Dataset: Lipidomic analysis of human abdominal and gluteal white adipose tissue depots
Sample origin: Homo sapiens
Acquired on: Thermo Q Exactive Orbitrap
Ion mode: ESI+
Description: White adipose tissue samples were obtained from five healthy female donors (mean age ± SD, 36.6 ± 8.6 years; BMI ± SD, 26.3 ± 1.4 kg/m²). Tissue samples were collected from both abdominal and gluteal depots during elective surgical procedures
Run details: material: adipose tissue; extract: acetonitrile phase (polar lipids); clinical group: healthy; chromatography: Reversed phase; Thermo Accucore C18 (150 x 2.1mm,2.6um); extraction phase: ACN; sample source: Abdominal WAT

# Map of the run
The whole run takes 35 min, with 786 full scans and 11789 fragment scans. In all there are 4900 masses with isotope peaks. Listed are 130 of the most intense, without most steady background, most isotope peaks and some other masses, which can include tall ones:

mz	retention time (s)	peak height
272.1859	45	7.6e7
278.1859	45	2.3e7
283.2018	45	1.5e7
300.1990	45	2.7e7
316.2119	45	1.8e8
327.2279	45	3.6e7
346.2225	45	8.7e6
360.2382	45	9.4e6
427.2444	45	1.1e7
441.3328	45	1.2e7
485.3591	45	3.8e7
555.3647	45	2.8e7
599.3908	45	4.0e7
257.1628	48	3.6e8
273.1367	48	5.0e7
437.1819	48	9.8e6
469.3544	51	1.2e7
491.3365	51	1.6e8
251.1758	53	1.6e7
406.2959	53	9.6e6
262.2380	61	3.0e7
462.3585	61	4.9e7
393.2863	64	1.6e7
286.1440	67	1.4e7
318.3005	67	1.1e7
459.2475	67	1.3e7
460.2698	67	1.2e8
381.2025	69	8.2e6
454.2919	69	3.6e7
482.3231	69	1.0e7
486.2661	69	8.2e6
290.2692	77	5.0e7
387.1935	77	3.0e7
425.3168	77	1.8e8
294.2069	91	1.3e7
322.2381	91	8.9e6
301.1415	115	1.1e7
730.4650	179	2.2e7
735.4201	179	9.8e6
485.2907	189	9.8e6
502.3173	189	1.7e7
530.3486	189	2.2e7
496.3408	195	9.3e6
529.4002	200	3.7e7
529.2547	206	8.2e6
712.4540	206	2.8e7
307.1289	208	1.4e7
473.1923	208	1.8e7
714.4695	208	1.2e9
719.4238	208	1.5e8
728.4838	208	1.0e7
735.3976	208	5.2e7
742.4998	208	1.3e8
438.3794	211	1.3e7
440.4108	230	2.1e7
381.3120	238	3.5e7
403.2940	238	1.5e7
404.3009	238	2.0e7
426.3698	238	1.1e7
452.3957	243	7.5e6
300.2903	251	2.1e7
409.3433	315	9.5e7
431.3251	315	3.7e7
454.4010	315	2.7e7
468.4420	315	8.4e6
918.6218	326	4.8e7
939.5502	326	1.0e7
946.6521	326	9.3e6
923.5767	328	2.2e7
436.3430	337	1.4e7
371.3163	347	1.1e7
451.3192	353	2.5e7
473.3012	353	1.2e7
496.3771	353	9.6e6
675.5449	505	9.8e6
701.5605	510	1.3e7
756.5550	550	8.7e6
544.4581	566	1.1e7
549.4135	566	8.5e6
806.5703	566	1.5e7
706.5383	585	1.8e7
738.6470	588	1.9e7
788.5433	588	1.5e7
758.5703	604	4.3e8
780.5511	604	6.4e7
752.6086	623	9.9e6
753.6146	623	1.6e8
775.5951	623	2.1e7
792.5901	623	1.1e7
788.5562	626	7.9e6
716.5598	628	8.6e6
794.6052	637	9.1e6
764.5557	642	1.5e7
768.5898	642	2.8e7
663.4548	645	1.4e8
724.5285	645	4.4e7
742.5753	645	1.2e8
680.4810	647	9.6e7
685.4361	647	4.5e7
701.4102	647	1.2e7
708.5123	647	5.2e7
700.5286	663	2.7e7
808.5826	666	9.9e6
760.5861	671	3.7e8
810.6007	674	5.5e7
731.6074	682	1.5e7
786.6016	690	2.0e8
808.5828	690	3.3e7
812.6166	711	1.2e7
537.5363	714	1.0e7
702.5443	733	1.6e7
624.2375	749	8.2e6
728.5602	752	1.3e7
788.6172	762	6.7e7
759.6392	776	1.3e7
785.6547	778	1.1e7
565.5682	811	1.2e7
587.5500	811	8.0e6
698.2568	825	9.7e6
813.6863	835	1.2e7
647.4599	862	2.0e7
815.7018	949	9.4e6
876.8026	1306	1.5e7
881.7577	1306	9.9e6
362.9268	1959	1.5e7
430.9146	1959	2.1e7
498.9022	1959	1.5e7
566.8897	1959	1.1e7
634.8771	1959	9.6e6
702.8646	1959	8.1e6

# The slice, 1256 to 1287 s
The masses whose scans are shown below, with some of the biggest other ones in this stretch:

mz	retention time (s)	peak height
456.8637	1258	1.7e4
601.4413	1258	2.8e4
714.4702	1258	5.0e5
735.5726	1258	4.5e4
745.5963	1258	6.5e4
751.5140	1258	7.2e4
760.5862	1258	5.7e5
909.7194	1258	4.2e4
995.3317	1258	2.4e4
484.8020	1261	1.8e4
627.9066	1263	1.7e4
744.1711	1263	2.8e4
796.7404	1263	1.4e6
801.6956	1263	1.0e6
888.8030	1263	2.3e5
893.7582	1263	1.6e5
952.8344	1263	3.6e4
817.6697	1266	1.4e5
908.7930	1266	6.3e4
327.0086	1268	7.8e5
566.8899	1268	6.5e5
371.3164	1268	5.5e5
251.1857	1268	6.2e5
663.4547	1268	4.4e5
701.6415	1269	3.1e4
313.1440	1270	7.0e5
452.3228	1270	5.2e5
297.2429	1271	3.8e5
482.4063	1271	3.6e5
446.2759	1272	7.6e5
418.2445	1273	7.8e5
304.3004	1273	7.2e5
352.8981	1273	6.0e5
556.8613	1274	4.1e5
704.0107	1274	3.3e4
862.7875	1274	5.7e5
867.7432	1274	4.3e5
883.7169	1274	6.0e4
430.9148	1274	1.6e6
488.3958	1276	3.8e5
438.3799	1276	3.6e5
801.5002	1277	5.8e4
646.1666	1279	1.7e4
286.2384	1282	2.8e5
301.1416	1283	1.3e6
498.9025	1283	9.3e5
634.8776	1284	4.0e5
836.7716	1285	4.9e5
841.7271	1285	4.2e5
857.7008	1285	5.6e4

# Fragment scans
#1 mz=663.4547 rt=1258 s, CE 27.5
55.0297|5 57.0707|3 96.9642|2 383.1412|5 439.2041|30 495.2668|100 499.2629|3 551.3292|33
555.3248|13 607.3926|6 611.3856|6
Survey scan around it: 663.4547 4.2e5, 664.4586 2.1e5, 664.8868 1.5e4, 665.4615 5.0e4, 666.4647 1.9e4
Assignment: Neutral formula C42H63O4P ([M+H]+); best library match Tris(2,4-di-tert-butylphenyl)phosphate, SMILES CC(C)(C)c1ccc(OP(=O)(Oc2ccc(C(C)(C)C)cc2C(C)(C)C)Oc2ccc(C(C)(C)C)cc2C(C)(C)C)c(C(C)(C)C)c1. (Organic phosphoric acids and derivatives)

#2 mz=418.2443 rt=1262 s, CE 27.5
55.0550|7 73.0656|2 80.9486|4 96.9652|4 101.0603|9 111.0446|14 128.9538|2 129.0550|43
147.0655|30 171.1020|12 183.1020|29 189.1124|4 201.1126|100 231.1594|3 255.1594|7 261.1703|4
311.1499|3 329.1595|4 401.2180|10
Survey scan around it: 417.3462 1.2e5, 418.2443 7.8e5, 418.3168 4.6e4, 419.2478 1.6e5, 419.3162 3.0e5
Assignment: Composition C20H36NO8+; not identified further.

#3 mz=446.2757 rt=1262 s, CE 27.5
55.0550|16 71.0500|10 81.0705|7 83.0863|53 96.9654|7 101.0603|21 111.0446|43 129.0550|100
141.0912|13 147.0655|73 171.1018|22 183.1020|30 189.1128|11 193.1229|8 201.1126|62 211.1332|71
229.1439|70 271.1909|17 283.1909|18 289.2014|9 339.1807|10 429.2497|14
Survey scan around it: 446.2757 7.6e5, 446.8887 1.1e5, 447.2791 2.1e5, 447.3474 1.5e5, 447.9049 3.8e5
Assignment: Composition C22H40NO8+; not identified further.

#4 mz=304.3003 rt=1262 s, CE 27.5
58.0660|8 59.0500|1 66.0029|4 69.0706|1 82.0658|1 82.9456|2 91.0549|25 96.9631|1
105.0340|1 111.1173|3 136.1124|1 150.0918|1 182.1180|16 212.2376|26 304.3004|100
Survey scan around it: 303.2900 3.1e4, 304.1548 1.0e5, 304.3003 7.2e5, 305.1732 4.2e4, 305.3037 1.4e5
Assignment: Benzododecinium, CCCCCCCCCCCC[N+](C)(C)Cc1ccccc1 or a close isomer (C21H38N, [M]+). Likely class: Benzene and substituted derivatives.

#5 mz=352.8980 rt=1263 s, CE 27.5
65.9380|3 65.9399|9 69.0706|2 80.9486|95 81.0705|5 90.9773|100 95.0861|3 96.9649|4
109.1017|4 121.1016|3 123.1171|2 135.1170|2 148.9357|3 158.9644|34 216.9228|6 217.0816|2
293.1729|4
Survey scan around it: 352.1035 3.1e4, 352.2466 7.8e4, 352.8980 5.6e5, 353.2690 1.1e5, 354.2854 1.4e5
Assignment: Likely inorganic or metal-containing ion.

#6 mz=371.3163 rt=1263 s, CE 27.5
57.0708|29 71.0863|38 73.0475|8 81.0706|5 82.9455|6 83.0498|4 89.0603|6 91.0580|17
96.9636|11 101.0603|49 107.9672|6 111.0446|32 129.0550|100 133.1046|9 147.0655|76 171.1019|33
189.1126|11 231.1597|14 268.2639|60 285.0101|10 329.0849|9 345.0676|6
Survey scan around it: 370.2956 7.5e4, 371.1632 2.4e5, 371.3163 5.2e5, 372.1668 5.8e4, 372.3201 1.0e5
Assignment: [M+H]+ of C22H42O4; best candidate, uncertain: Di(2-ethylhexyl) adipate, CCCCC(CC)COC(=O)CCCCC(=O)OCC(CC)CCCC. Likely class: Fatty Acyls.
Chance of each structure for C22H42O4 [M+H]+:
- Di(2-ethylhexyl) adipate, CCCCC(CC)COC(=O)CCCCC(=O)OCC(CC)CCCC 68%
- Dioctyl adipate, CCCCCCCCOC(=O)CCCCC(=O)OCCCCCCCC 8%
- other 24%

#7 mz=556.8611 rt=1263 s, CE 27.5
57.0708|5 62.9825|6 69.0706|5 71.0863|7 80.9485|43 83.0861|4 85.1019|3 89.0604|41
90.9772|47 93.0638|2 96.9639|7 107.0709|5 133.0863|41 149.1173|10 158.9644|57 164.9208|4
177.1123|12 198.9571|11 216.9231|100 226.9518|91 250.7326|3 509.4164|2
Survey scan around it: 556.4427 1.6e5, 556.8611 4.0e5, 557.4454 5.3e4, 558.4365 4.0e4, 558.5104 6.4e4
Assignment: Likely inorganic or metal-containing ion.

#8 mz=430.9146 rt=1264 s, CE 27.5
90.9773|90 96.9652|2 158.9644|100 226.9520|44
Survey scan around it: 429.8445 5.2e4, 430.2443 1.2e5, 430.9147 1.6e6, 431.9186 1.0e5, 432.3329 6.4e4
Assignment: Likely salt cluster ion.

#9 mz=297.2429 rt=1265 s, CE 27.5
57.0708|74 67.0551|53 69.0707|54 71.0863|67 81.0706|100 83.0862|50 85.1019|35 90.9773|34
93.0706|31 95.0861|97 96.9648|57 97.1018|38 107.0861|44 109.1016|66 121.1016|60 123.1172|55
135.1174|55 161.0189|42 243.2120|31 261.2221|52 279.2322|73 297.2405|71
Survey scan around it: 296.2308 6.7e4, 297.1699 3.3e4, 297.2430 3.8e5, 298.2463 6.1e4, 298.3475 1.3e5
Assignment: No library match. No confident formula. Losses from the precursor: H2O to 279.2322, 2 H2O to 261.2221, 3 H2O to 243.2120. By mass alone: 121.1016 C9H13+, 109.1016 C8H13+, 95.0861 C7H11+, 81.0706 C6H9+, 71.0863 C5H11+.

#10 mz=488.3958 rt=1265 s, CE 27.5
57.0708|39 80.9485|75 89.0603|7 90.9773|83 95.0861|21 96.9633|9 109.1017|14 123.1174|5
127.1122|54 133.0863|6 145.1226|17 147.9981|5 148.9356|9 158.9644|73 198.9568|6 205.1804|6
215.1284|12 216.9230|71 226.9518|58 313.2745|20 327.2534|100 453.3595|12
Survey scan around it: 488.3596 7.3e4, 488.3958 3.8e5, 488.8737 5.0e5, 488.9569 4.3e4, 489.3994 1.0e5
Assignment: Tentative composition C27H54NO6+. The spectrum may be mixed.

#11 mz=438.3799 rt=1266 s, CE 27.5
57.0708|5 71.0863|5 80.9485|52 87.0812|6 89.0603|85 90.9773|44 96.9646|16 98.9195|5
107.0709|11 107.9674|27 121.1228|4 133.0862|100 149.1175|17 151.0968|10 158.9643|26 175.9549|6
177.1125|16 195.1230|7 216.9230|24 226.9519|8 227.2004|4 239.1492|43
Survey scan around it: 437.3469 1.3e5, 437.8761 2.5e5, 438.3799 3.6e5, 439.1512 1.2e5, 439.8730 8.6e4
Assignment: C23H52NO6+; most likely C23H48O6 as [M+NH4]+. No structure assigned. Likely class: Organooxygen compounds.

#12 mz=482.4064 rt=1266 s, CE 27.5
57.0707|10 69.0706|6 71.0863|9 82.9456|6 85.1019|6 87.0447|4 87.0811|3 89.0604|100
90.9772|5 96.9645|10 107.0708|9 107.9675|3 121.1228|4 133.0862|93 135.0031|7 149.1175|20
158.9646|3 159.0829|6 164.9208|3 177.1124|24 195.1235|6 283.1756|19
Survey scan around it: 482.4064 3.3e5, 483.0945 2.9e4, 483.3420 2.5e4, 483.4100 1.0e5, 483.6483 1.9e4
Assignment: C25H56NO7+; most likely C25H52O7 as [M+NH4]+. No structure assigned.
Chance of each structure for C25H52O7 [M+NH4]+:
- CCCCCCCCCCCCCOCCOCCOCCOCCOCCOCCO 15%
- CCCCCCCCCCCC(C)OCCOCCOCCOCCOCCOCCO (in silico) 6%
- other 79%

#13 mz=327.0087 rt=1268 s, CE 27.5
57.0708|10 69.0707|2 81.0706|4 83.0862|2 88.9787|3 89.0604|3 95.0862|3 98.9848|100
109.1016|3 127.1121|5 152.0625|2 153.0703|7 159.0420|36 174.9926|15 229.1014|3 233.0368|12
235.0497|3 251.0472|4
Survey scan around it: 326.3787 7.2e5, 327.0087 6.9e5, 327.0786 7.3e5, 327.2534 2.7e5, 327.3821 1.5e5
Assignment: Tentative composition C9H19Cl3O4P+. The spectrum may be mixed.

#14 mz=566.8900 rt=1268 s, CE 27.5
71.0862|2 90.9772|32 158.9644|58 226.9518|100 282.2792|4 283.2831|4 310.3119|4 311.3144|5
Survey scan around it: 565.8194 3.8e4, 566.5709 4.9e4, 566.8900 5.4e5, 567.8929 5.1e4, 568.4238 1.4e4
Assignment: Likely salt cluster ion.

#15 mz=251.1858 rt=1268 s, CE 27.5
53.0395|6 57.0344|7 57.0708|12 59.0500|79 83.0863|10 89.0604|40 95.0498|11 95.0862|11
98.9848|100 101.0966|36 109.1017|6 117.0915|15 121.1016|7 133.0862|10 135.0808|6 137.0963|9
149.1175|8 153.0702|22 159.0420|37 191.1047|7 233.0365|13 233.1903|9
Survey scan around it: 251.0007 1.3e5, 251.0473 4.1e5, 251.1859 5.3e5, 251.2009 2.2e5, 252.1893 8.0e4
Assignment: C12H27O5+; most likely C12H26O5 as [M+H]+. No structure assigned. The spectrum may be mixed.
Chance of each structure for C12H26O5 [M+H]+:
- Tetrapropylene glycol, CC(O)COC(C)COC(C)COC(C)CO 31%
- 1-[2-[2-(2-hydroxypropoxy)propoxy]propoxy]propan-2-ol, CC(O)COCC(C)OCC(C)OCC(C)O 6%
- 3-[3-[3-(3-hydroxypropoxy)propoxy]propoxy]propan-1-ol, OCCCOCCCOCCCOCCCO 5%
- CC(O)COC(C)COCC(C)OCC(C)O 3%
- other 55%

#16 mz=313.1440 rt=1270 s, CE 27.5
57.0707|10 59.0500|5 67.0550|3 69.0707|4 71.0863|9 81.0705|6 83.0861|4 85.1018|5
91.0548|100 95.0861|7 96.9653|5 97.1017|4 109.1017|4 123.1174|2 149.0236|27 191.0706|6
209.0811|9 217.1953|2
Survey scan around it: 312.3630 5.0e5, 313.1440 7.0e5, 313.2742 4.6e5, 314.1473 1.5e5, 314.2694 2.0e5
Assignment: [M+H]+ of C19H20O4; probably Benzyl butyl phthalate, CCCCOC(=O)c1ccccc1C(=O)OCc1ccccc1 or a near isomer. Likely class: Benzene and substituted derivatives. The spectrum may be mixed.

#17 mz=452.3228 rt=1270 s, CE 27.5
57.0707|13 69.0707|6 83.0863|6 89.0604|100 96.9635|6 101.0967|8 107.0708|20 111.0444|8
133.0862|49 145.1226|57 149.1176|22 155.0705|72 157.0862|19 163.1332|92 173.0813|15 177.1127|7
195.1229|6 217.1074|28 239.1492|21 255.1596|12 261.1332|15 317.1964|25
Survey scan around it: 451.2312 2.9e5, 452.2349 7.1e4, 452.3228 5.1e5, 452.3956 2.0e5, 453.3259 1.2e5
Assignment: [M+NH4]+ of C22H42O8, probably Bis[2-(2-butoxyethoxy)ethyl] hexandioate, CCCCOCCOCCOC(=O)CCCCC(=O)OCCOCCOCCCC.
Chance of each structure for C22H42O8 [M+NH4]+:
- Bis[2-(2-butoxyethoxy)ethyl] hexandioate, CCCCOCCOCCOC(=O)CCCCC(=O)OCCOCCOCCCC 72%
- other 28%

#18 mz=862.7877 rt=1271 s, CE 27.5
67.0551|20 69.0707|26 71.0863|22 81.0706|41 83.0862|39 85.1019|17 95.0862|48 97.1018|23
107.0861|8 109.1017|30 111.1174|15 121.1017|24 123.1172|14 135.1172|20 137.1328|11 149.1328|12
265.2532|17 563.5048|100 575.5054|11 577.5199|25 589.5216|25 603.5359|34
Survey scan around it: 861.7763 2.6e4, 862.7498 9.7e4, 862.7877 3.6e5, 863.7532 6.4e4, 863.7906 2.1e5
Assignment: triacylglycerol; TG 51:2; C54H100O6; [M+NH4]+.

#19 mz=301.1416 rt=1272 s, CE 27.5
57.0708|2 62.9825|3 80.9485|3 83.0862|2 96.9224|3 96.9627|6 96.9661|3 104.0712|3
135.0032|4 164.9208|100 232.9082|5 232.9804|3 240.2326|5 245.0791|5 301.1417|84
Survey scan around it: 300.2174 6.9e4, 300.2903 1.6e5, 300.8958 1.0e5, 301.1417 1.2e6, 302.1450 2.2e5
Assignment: Composition C16H22NaO4+; not identified further. This ion alone may not settle the call.

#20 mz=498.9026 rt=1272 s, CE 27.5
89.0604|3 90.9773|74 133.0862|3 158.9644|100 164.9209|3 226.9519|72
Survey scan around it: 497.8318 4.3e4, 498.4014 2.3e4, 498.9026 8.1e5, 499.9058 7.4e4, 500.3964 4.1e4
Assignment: Likely salt cluster ion.

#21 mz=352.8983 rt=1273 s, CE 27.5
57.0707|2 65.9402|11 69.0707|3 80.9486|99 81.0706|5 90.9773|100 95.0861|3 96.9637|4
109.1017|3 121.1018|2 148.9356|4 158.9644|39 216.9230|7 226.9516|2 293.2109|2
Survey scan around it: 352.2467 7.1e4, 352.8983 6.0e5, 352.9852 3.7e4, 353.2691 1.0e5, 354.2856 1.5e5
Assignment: Likely inorganic or metal-containing ion.

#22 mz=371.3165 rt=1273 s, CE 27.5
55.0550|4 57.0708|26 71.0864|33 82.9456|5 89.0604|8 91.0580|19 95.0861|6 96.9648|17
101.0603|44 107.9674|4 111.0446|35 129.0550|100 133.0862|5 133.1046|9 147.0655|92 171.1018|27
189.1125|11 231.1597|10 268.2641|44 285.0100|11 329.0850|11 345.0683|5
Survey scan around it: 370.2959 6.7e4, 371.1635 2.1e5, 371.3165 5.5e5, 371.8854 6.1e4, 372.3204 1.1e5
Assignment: [M+H]+ of C22H42O4; best candidate, uncertain: Di(2-ethylhexyl) adipate, CCCCC(CC)COC(=O)CCCCC(=O)OCC(CC)CCCC. Likely class: Fatty Acyls.
Chance of each structure for C22H42O4 [M+H]+:
- Di(2-ethylhexyl) adipate, CCCCC(CC)COC(=O)CCCCC(=O)OCC(CC)CCCC 68%
- Dioctyl adipate, CCCCCCCCOC(=O)CCCCC(=O)OCCCCCCCC 8%
- other 24%

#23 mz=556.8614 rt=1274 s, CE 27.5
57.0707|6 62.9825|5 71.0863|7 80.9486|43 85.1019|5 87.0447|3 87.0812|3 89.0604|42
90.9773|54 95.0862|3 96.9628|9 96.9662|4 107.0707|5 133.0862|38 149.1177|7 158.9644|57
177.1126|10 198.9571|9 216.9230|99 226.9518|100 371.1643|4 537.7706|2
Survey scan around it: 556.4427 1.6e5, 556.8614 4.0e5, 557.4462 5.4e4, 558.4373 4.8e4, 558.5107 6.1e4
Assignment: Likely inorganic or metal-containing ion.

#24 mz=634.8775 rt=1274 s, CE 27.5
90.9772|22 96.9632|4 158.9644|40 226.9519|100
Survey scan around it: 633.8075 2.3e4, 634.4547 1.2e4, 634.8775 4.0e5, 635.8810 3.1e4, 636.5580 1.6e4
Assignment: Likely salt cluster ion.

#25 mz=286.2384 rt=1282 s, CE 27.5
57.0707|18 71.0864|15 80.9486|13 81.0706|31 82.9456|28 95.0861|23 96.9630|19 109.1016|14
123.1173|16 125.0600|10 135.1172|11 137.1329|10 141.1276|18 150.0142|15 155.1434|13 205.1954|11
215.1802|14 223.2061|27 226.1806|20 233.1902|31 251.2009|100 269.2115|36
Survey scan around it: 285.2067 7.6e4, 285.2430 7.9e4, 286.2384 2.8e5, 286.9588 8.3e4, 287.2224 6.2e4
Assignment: Tentative composition C16H32NO3+.

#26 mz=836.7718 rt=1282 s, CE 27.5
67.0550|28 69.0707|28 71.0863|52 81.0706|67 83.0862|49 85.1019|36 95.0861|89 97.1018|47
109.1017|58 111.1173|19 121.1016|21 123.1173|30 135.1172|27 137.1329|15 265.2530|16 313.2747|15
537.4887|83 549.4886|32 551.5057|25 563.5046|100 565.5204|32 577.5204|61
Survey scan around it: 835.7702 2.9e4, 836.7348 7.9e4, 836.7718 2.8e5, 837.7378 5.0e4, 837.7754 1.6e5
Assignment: Lipid: TG 49:1 (C52H98O6, [M+NH4]+).

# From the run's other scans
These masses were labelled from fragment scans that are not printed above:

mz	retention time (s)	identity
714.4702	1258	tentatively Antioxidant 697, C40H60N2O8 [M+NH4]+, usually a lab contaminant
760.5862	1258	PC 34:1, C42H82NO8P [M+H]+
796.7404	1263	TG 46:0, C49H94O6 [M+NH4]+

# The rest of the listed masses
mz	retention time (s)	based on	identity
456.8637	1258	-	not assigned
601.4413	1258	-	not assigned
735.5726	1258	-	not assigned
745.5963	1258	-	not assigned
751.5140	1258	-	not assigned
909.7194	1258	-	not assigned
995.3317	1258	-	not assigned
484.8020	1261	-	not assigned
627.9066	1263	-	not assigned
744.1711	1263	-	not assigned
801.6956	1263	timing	probably [M+Na]+ of the molecule that gives 796.7404 (TG 46:0)
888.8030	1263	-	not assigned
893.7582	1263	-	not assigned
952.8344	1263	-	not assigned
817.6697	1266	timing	probably [M+K]+ of the molecule that gives 796.7404 (TG 46:0)
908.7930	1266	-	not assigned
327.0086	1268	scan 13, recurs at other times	tentatively C9H19Cl3O4P+ (the spectrum may be mixed) (perhaps background, or a peak's tail)
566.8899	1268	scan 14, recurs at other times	probably a salt cluster ion (perhaps background, or a peak's tail)
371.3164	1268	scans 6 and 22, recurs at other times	tentatively Di(2-ethylhexyl) adipate, C22H42O4 [M+H]+, usually a lab contaminant (perhaps background, or a peak's tail)
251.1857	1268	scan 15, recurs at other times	probably C12H26O5 [M+H]+ (the spectrum may be mixed) (perhaps background, or a peak's tail)
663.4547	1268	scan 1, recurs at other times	putatively Tris(2,4-di-tert-butylphenyl)phosphate, C42H63O4P [M+H]+, usually a lab contaminant (perhaps background, or a peak's tail)
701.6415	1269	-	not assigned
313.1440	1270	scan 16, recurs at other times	likely Benzyl butyl phthalate or an isomer, C19H20O4 [M+H]+ (the spectrum may be mixed), usually a lab contaminant (perhaps background, or a peak's tail)
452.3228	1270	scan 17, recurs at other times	likely Bis[2-(2-butoxyethoxy)ethyl] hexandioate, C22H42O8 [M+NH4]+, usually a lab contaminant (perhaps background, or a peak's tail)
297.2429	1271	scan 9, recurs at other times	not assigned (perhaps background, or a peak's tail)
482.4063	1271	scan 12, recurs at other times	probably C25H52O7 [M+NH4]+ (perhaps background, or a peak's tail)
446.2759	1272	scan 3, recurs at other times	C22H40NO8+ (perhaps background, or a peak's tail)
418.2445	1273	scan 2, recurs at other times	C20H36NO8+ (perhaps background, or a peak's tail)
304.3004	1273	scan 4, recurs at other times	Benzododecinium or an isomer, C21H38N [M]+, usually a lab contaminant (perhaps background, or a peak's tail)
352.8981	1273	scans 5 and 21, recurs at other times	probably an inorganic or metal-containing ion (perhaps background, or a peak's tail)
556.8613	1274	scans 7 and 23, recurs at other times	probably an inorganic or metal-containing ion (perhaps background, or a peak's tail)
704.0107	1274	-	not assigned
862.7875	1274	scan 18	TG 51:2, C54H100O6 [M+NH4]+
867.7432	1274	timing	probably [M+Na]+ of the molecule that gives 862.7875 (TG 51:2)
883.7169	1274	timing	probably [M+K]+ of the molecule that gives 862.7875 (TG 51:2)
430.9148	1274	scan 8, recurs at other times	probably a salt cluster ion (perhaps background, or a peak's tail)
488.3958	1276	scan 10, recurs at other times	tentatively C27H54NO6+ (the spectrum may be mixed) (perhaps background, or a peak's tail)
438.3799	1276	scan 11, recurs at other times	probably C23H48O6 [M+NH4]+ (perhaps background, or a peak's tail)
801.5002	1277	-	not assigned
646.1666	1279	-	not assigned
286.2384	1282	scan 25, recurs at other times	tentatively C16H32NO3+ (perhaps background, or a peak's tail)
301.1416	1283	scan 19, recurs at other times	probably C16H22NaO4+ (perhaps background, or a peak's tail)
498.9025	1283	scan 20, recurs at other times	probably a salt cluster ion (perhaps background, or a peak's tail)
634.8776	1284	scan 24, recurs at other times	probably a salt cluster ion (perhaps background, or a peak's tail)
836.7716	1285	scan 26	TG 49:1, C52H98O6 [M+NH4]+
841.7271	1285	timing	probably [M+Na]+ of the molecule that gives 836.7716 (TG 49:1)
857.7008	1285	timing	probably [M+K]+ of the molecule that gives 836.7716 (TG 49:1)

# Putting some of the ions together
- At 1263 s, 3 masses probably come from one molecule, TG 46:0 (C49H94O6): 796.7404 [M+NH4]+, 801.6956 [M+Na]+ and 817.6697 [M+K]+.
- At 1274 s, 3 masses probably come from one molecule, TG 51:2 (C54H100O6): 862.7875 [M+NH4]+, 867.7432 [M+Na]+ and 883.7169 [M+K]+.
- At 1285 s, 3 masses probably come from one molecule, TG 49:1 (C52H98O6): 836.7716 [M+NH4]+, 841.7271 [M+Na]+ and 857.7008 [M+K]+.